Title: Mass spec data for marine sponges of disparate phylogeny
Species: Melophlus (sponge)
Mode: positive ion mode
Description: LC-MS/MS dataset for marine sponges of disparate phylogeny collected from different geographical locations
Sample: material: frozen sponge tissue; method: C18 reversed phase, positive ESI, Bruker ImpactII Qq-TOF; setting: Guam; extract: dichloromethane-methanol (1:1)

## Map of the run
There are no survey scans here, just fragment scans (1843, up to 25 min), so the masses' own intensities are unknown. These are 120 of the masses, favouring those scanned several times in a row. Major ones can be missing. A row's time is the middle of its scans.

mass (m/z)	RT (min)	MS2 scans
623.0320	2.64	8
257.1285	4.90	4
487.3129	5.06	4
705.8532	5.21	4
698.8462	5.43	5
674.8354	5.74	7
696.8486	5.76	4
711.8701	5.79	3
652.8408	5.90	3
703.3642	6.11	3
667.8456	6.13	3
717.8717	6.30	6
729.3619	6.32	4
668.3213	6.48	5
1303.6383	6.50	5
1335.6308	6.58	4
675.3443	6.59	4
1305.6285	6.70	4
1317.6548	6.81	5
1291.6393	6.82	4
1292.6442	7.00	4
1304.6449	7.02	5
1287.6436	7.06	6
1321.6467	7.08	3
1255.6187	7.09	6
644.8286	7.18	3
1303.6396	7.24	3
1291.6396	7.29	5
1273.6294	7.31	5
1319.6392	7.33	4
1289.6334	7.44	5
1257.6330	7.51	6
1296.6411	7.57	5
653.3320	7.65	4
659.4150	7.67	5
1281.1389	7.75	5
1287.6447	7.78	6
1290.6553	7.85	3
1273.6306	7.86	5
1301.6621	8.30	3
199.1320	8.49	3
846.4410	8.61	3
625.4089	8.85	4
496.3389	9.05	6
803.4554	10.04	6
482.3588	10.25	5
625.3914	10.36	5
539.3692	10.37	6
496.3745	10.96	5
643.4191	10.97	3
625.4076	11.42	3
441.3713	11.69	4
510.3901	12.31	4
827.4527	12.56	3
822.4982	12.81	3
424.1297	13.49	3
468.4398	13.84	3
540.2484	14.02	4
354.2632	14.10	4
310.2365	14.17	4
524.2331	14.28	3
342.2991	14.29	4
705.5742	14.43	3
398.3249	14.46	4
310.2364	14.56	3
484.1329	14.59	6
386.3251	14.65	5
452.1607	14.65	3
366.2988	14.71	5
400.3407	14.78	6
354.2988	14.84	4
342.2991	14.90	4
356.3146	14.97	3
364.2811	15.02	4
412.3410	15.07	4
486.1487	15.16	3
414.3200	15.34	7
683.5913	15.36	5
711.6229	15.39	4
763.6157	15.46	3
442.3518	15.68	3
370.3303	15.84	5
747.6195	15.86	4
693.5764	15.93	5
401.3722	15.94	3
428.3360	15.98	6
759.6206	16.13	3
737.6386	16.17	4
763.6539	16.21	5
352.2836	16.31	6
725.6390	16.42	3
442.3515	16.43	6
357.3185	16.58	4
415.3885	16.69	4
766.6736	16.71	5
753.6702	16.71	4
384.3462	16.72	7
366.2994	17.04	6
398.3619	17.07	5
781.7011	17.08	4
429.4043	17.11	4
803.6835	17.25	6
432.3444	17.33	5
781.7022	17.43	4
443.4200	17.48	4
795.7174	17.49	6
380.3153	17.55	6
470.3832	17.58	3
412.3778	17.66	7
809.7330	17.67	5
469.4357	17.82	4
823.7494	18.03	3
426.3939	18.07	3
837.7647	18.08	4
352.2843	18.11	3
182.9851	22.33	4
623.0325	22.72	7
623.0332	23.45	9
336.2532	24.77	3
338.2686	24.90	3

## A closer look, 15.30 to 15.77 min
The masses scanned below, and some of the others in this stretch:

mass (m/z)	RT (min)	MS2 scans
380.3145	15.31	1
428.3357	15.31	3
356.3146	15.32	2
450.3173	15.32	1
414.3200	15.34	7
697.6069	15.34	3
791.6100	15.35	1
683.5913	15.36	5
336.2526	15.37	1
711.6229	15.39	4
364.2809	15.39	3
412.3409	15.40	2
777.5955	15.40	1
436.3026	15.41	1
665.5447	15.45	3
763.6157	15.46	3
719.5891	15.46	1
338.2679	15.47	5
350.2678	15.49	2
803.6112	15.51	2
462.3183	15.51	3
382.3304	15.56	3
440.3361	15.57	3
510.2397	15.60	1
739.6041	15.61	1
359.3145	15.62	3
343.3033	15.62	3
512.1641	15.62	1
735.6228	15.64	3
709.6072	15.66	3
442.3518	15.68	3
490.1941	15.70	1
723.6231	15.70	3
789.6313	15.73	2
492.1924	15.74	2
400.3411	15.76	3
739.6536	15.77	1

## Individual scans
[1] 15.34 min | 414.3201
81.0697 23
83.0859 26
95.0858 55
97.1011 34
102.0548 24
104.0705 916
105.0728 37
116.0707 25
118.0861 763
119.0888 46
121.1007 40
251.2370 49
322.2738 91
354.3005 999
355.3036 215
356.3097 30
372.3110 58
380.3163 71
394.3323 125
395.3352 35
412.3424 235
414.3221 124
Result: Composition C23H44NO5+; not identified further. Confidence 0.96. Likely class: Carboxylic acids and derivatives.
Peak assignments:
  414.3221 C23H44NO5+ (precursor)
  372.3110 C21H42NO4+ (C2H2O lost)
  354.3005 C21H40NO3+ (C2H4O2 lost)
  322.2738 C20H36NO2+ (C3H8O3 lost)
  251.2370 C17H31O+
  118.0861 C5H12NO2+
  104.0705 C4H10NO2+
  95.0858 C7H11+

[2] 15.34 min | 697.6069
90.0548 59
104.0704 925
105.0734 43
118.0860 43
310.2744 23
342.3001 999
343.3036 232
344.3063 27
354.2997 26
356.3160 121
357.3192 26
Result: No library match. Tentative formulas, best first: C41H81N2O6+ 0.71. Assuming C41H81N2O6+: fragment formulas: 356.3160 C21H42NO3+, 342.3001 C20H40NO3+, 118.0860 C5H12NO2+, 104.0704 C4H10NO2+, 90.0548 C3H8NO2+.

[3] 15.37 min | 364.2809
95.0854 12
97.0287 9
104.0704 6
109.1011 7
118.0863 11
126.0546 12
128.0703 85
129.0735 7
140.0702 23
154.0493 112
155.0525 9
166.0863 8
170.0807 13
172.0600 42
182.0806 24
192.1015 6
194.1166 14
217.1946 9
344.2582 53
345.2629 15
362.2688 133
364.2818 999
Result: Tentative composition C20H39NNaO3+. Another ion of the same compound would help confirm this.

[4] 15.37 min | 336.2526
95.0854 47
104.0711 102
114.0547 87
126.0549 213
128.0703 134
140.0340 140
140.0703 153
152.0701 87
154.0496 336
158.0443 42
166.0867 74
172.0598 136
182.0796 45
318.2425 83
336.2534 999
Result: Ion C20H34NO3+, likely [M+H]+ of C20H33NO3; structure open. Confidence 0.83.
Peak assignments:
  336.2534 C20H34NO3+ (precursor)
  318.2425 C20H32NO2+ (H2O lost)
  166.0867 C9H12NO2+
  154.0496 C7H8NO3+
  152.0701 C8H10NO2+
  140.0703 C7H10NO2+
  140.0340 C6H6NO3+
  128.0703 C6H10NO2+
  126.0549 C6H8NO2+
  114.0547 C5H8NO2+
  104.0711 C4H10NO2+
  95.0854 C7H11+

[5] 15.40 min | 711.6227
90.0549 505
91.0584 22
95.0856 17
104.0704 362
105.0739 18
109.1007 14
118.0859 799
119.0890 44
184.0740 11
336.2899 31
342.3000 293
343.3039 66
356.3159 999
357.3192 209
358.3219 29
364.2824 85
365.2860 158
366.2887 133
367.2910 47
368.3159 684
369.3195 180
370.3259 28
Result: Tentative composition C42H83N2O6+. Confidence 0.82. Likely class: Carboxylic acids and derivatives.
Peak assignments:
  368.3159 C22H42NO3+
  364.2824 C22H38NO3+
  356.3159 C21H42NO3+
  342.3000 C20H40NO3+
  118.0859 C5H12NO2+
  104.0704 C4H10NO2+
  90.0549 C3H8NO2+

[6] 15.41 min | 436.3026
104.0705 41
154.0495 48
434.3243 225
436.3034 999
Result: Composition C23H43NNaO5+; not identified further. Another ion of the same compound would help confirm this.

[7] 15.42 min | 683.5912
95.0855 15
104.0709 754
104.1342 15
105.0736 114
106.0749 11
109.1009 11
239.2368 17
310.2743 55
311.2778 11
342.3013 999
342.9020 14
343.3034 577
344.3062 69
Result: Composition C40H79N2O6+; not identified further. Confidence 0.99. Likely class: Carboxylic acids and derivatives.
Peak assignments:
  342.3013 C23H38N2+•
  310.2743 C19H36NO2+
  104.0709 C4H10NO2+

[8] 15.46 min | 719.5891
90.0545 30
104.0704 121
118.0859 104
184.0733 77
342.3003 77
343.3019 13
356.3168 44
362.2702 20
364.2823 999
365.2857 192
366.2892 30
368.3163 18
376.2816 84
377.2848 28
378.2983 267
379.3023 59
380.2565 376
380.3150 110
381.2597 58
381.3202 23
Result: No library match. No confident formula. Fragments with one fitting formula: 118.0859 C5H12NO2+, 104.0704 C4H10NO2+.

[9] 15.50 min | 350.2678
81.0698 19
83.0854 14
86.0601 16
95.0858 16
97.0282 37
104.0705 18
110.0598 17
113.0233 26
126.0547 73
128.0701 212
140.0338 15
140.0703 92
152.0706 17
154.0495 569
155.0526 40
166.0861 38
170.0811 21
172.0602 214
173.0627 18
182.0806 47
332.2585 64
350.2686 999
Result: Ion C21H36NO3+, likely [M+H]+ of C21H35NO3; structure open. Confidence 0.77.
Peak assignments:
  350.2686 C21H36NO3+ (precursor)
  332.2585 C21H34NO2+ (H2O lost)
  182.0806 C9H12NO3+
  166.0861 C9H12NO2+
  154.0495 C7H8NO3+
  140.0703 C7H10NO2+
  128.0701 C6H10NO2+
  126.0547 C6H8NO2+
  113.0233 C5H5O3+
  97.0282 C5H5O2+

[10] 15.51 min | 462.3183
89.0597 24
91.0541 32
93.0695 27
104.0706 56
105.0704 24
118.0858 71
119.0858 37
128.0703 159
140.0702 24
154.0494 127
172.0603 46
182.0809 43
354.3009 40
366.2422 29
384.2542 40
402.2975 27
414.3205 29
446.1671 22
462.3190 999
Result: Tentative composition C25H45NNaO5+. Another ion of the same compound would help confirm this. Confidence 0.73.
Peak assignments:
  462.3190 C25H45NNaO5+ (precursor)
  414.3205 C23H44NO5+ (C2HNa lost)
  402.2975 C23H41NNaO3+ (C2H4O2 lost)
  354.3009 C21H40NO3+
  182.0809 C9H12NO3+
  172.0603 C7H10NO4+
  154.0494 C7H8NO3+
  140.0702 C7H10NO2+
  128.0703 C6H10NO2+
  119.0858 C9H11+
  118.0858 C5H12NO2+
  105.0704 C8H9+
  104.0706 C4H10NO2+
  93.0695 C7H9+
  91.0541 C7H7+

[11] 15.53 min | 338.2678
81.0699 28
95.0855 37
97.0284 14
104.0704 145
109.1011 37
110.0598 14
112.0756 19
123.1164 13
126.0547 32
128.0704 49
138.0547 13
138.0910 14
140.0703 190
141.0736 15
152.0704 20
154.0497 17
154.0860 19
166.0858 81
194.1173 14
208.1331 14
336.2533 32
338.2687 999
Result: Likely CCCCCCCCCCCCCC(=O)c1c(O)c(C)n(C)c1O or a close isomer (C20H35NO3, [M+H]+). Confidence 0.70.
Chance of each structure for C20H35NO3 [M+H]+:
  CCCCCCCCCCCCCC(=O)c1c(O)c(C)n(C)c1O: 0.49
  3-(1-hydroxypentadecylidene)-1-methylpyrrolidine-2,4-dione, CCCCCCCCCCCCCCC(O)=C1C(=O)CN(C)C1=O: 0.06
  not listed: 0.45
Peak assignments:
  338.2687 C20H36NO3+ (precursor)
  208.1331 C12H18NO2+
  194.1173 C11H16NO2+
  166.0858 C9H12NO2+
  154.0860 C8H12NO2+
  154.0497 C7H8NO3+
  152.0704 C8H10NO2+
  140.0703 C7H10NO2+
  138.0910 C8H12NO+
  138.0547 C7H8NO2+
  128.0704 C6H10NO2+
  126.0547 C6H8NO2+
  123.1164 C9H15+
  112.0756 C6H10NO+
  110.0598 C6H8NO+
  109.1011 C8H13+
  104.0704 C4H10NO2+
  97.0284 C5H5O2+
  95.0855 C7H11+
  81.0699 C6H9+

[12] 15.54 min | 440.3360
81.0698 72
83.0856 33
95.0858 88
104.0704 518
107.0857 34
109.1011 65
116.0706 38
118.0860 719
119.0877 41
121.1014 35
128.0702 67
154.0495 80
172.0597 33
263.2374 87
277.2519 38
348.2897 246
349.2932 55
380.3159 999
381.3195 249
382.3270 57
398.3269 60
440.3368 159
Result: Tentative composition C25H46NO5+. Confidence 0.75.
Peak assignments:
  440.3368 C25H46NO5+ (precursor)
  398.3269 C23H44NO4+ (C2H2O lost)
  380.3159 C23H42NO3+ (C2H4O2 lost)
  348.2897 C22H38NO2+ (C3H8O3 lost)
  263.2374 C18H31O+
  154.0495 C7H8NO3+
  128.0702 C6H10NO2+
  118.0860 C5H12NO2+
  109.1011 C8H13+
  104.0704 C4H10NO2+
  95.0858 C7H11+
  81.0698 C6H9+

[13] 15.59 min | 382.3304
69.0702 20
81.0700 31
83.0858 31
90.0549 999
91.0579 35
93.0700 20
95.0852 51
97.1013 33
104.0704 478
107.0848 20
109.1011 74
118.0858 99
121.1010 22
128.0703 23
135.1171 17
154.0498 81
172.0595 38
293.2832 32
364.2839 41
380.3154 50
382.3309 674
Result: Composition C23H44NO3+; not identified further. Confidence 1.00. Likely class: Carboxylic acids and derivatives.
Peak assignments:
  382.3309 C23H44NO3+ (precursor)
  118.0858 C5H12NO2+
  109.1011 C8H13+
  104.0704 C4H10NO2+
  95.0852 C7H11+
  90.0549 C3H8NO2+

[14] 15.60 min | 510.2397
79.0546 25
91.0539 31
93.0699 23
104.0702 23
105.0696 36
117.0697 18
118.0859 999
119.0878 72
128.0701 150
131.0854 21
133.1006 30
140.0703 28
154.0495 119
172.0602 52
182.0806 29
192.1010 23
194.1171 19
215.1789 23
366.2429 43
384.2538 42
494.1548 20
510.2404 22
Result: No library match. No confident formula. Fragments with one fitting formula: 154.0495 C7H8NO3+, 118.0859 C5H12NO2+.

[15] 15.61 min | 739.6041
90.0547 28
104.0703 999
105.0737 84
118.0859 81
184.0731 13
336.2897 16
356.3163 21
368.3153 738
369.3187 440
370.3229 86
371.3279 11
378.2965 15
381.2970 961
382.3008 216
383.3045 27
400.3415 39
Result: Composition C42H84NaO8+; not identified further. This scan alone may not settle the call. Much of the strong signal is not assigned to this ion.

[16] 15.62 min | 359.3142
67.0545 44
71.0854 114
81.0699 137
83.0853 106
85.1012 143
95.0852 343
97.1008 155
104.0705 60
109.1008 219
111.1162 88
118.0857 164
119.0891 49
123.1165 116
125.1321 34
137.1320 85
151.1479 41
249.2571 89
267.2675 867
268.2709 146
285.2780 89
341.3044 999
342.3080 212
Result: Likely the lipid MG 18:0 (C21H42O4, [M+H]+). Confidence 0.77.
Peak assignments:
  341.3044 C21H41O3+ (H2O lost)
  285.2780 C18H37O2+ (C3H6O2 lost)
  267.2675 C18H35O+ (C3H8O3 lost)
  249.2571 C18H33+
  151.1479 C11H19+
  137.1320 C10H17+
  123.1165 C9H15+
  111.1162 C8H15+
  109.1008 C8H13+
  97.1008 C7H13+
  95.0852 C7H11+
  85.1012 C6H13+
  83.0853 C6H11+
  81.0699 C6H9+
  71.0854 C5H11+
  67.0545 C5H7+

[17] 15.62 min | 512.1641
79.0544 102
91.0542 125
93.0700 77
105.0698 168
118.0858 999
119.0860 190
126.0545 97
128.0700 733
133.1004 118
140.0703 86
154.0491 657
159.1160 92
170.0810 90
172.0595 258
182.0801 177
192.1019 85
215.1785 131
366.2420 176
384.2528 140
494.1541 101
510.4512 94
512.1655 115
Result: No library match. Tentative formulas, best first: C25H26N3O9+ 0.30. Mass differences fit H2O to 494.1541. Fragments with one fitting formula: 170.0810 C8H12NO3+, 159.1160 C12H15+, 140.0703 C7H10NO2+, 133.1004 C10H13+, 126.0545 C6H8NO2+, 119.0860 C9H11+, 118.0858 C5H12NO2+, 105.0698 C8H9+, 93.0700 C7H9+, 91.0542 C7H7+, 79.0544 C6H7+.

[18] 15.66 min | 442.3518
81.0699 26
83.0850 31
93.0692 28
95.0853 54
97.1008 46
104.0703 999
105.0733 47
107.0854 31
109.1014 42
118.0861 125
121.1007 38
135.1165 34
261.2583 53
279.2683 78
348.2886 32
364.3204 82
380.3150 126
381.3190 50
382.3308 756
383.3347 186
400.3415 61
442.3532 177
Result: Composition C25H48NO5+; not identified further. Confidence 0.97. Likely class: Carboxylic acids and derivatives.
Peak assignments:
  442.3532 C25H48NO5+ (precursor)
  400.3415 C23H46NO4+ (C2H2O lost)
  382.3308 C23H44NO3+ (C2H4O2 lost)
  380.3150 C23H42NO3+ (C2H6O2 lost)
  364.3204 C23H42NO2+ (C2H6O3 lost)
  279.2683 C19H35O+
  261.2583 C19H33+
  118.0861 C5H12NO2+
  109.1014 C8H13+
  104.0703 C4H10NO2+
  97.1008 C7H13+
  95.0853 C7H11+

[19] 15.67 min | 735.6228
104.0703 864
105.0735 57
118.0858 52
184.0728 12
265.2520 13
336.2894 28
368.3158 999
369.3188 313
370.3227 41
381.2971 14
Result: Composition C44H83N2O6+; not identified further. Confidence 0.98.
Peak assignments:
  368.3158 C22H42NO3+
  118.0858 C5H12NO2+
  104.0703 C4H10NO2+

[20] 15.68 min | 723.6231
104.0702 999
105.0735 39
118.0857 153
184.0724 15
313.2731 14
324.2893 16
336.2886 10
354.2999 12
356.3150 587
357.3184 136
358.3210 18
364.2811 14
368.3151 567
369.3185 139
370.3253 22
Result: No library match. No confident formula. Fragments with one fitting formula: 118.0857 C5H12NO2+, 104.0702 C4H10NO2+.

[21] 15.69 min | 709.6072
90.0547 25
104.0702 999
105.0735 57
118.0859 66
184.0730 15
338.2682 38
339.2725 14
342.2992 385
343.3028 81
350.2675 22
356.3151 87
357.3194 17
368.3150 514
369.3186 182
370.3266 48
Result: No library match. No confident formula. Fragments with one fitting formula: 118.0859 C5H12NO2+, 104.0702 C4H10NO2+.

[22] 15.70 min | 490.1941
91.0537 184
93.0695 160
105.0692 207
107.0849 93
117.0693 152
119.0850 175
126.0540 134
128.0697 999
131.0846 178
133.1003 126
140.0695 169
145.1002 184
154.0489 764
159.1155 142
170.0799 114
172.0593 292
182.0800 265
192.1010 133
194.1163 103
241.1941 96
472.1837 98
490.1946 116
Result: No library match. Tentative formulas, best first: C27H28N3O6+ 0.08. Fragments with one fitting formula: 145.1002 C11H13+, 133.1003 C10H13+, 131.0846 C10H11+, 119.0850 C9H11+, 117.0693 C9H9+, 107.0849 C8H11+, 105.0692 C8H9+, 93.0695 C7H9+, 91.0537 C7H7+. Often a marker: 91.0537 (benzyl or tropylium); isomers are possible.

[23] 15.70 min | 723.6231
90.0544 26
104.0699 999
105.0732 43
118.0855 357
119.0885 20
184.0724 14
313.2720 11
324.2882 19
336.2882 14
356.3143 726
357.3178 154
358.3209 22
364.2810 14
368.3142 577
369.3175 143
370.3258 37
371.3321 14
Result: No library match. No confident formula. Fragments with one fitting formula: 118.0855 C5H12NO2+, 104.0699 C4H10NO2+.

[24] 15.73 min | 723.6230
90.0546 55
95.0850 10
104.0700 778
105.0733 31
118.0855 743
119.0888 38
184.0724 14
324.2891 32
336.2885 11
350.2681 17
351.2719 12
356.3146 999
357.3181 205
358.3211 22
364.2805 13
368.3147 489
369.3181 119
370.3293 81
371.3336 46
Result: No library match. Tentative formulas, best first: C43H83N2O6+ 0.16. Fragments with one fitting formula: 118.0855 C5H12NO2+, 104.0700 C4H10NO2+, 90.0546 C3H8NO2+.

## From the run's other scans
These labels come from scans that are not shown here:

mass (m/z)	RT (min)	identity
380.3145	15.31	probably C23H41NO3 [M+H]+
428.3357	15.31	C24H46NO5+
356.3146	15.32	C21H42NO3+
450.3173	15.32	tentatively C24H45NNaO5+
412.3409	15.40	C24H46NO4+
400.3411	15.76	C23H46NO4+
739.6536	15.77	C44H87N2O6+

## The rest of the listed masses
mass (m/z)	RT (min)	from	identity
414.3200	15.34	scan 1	C23H44NO5+
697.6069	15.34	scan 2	unknown
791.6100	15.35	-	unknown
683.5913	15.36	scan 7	C40H79N2O6+
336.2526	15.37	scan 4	probably C20H33NO3 [M+H]+
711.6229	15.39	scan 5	tentatively C42H83N2O6+
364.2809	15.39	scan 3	tentatively C20H39NNaO3+
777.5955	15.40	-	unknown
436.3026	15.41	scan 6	probably C23H43NNaO5+
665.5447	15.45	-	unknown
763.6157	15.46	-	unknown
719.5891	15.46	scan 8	unknown
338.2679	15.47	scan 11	likely CCCCCCCCCCCCCC(=O)c1c(O)c(C)n(C)c1O or an isomer, C20H35NO3 [M+H]+
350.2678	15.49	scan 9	probably C21H35NO3 [M+H]+
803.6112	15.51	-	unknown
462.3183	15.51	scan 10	tentatively C25H45NNaO5+
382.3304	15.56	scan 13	C23H44NO3+
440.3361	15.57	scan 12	tentatively C25H46NO5+
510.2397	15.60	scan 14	unknown
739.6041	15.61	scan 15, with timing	probably [2M+Na]+ of the molecule that gives 359.3145 (likely MG 18:0)
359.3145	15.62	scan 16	likely MG 18:0, C21H42O4 [M+H]+
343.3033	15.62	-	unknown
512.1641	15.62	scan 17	unknown
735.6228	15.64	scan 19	C44H83N2O6+
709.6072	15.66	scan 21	unknown
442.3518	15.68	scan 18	C25H48NO5+
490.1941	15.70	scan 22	unknown
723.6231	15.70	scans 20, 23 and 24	unknown
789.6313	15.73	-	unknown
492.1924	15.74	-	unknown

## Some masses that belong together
- At 15.62 min, 2 masses probably come from one molecule, likely MG 18:0 (C21H42O4): 359.3145 [M+H]+ and 739.6041 [2M+Na]+.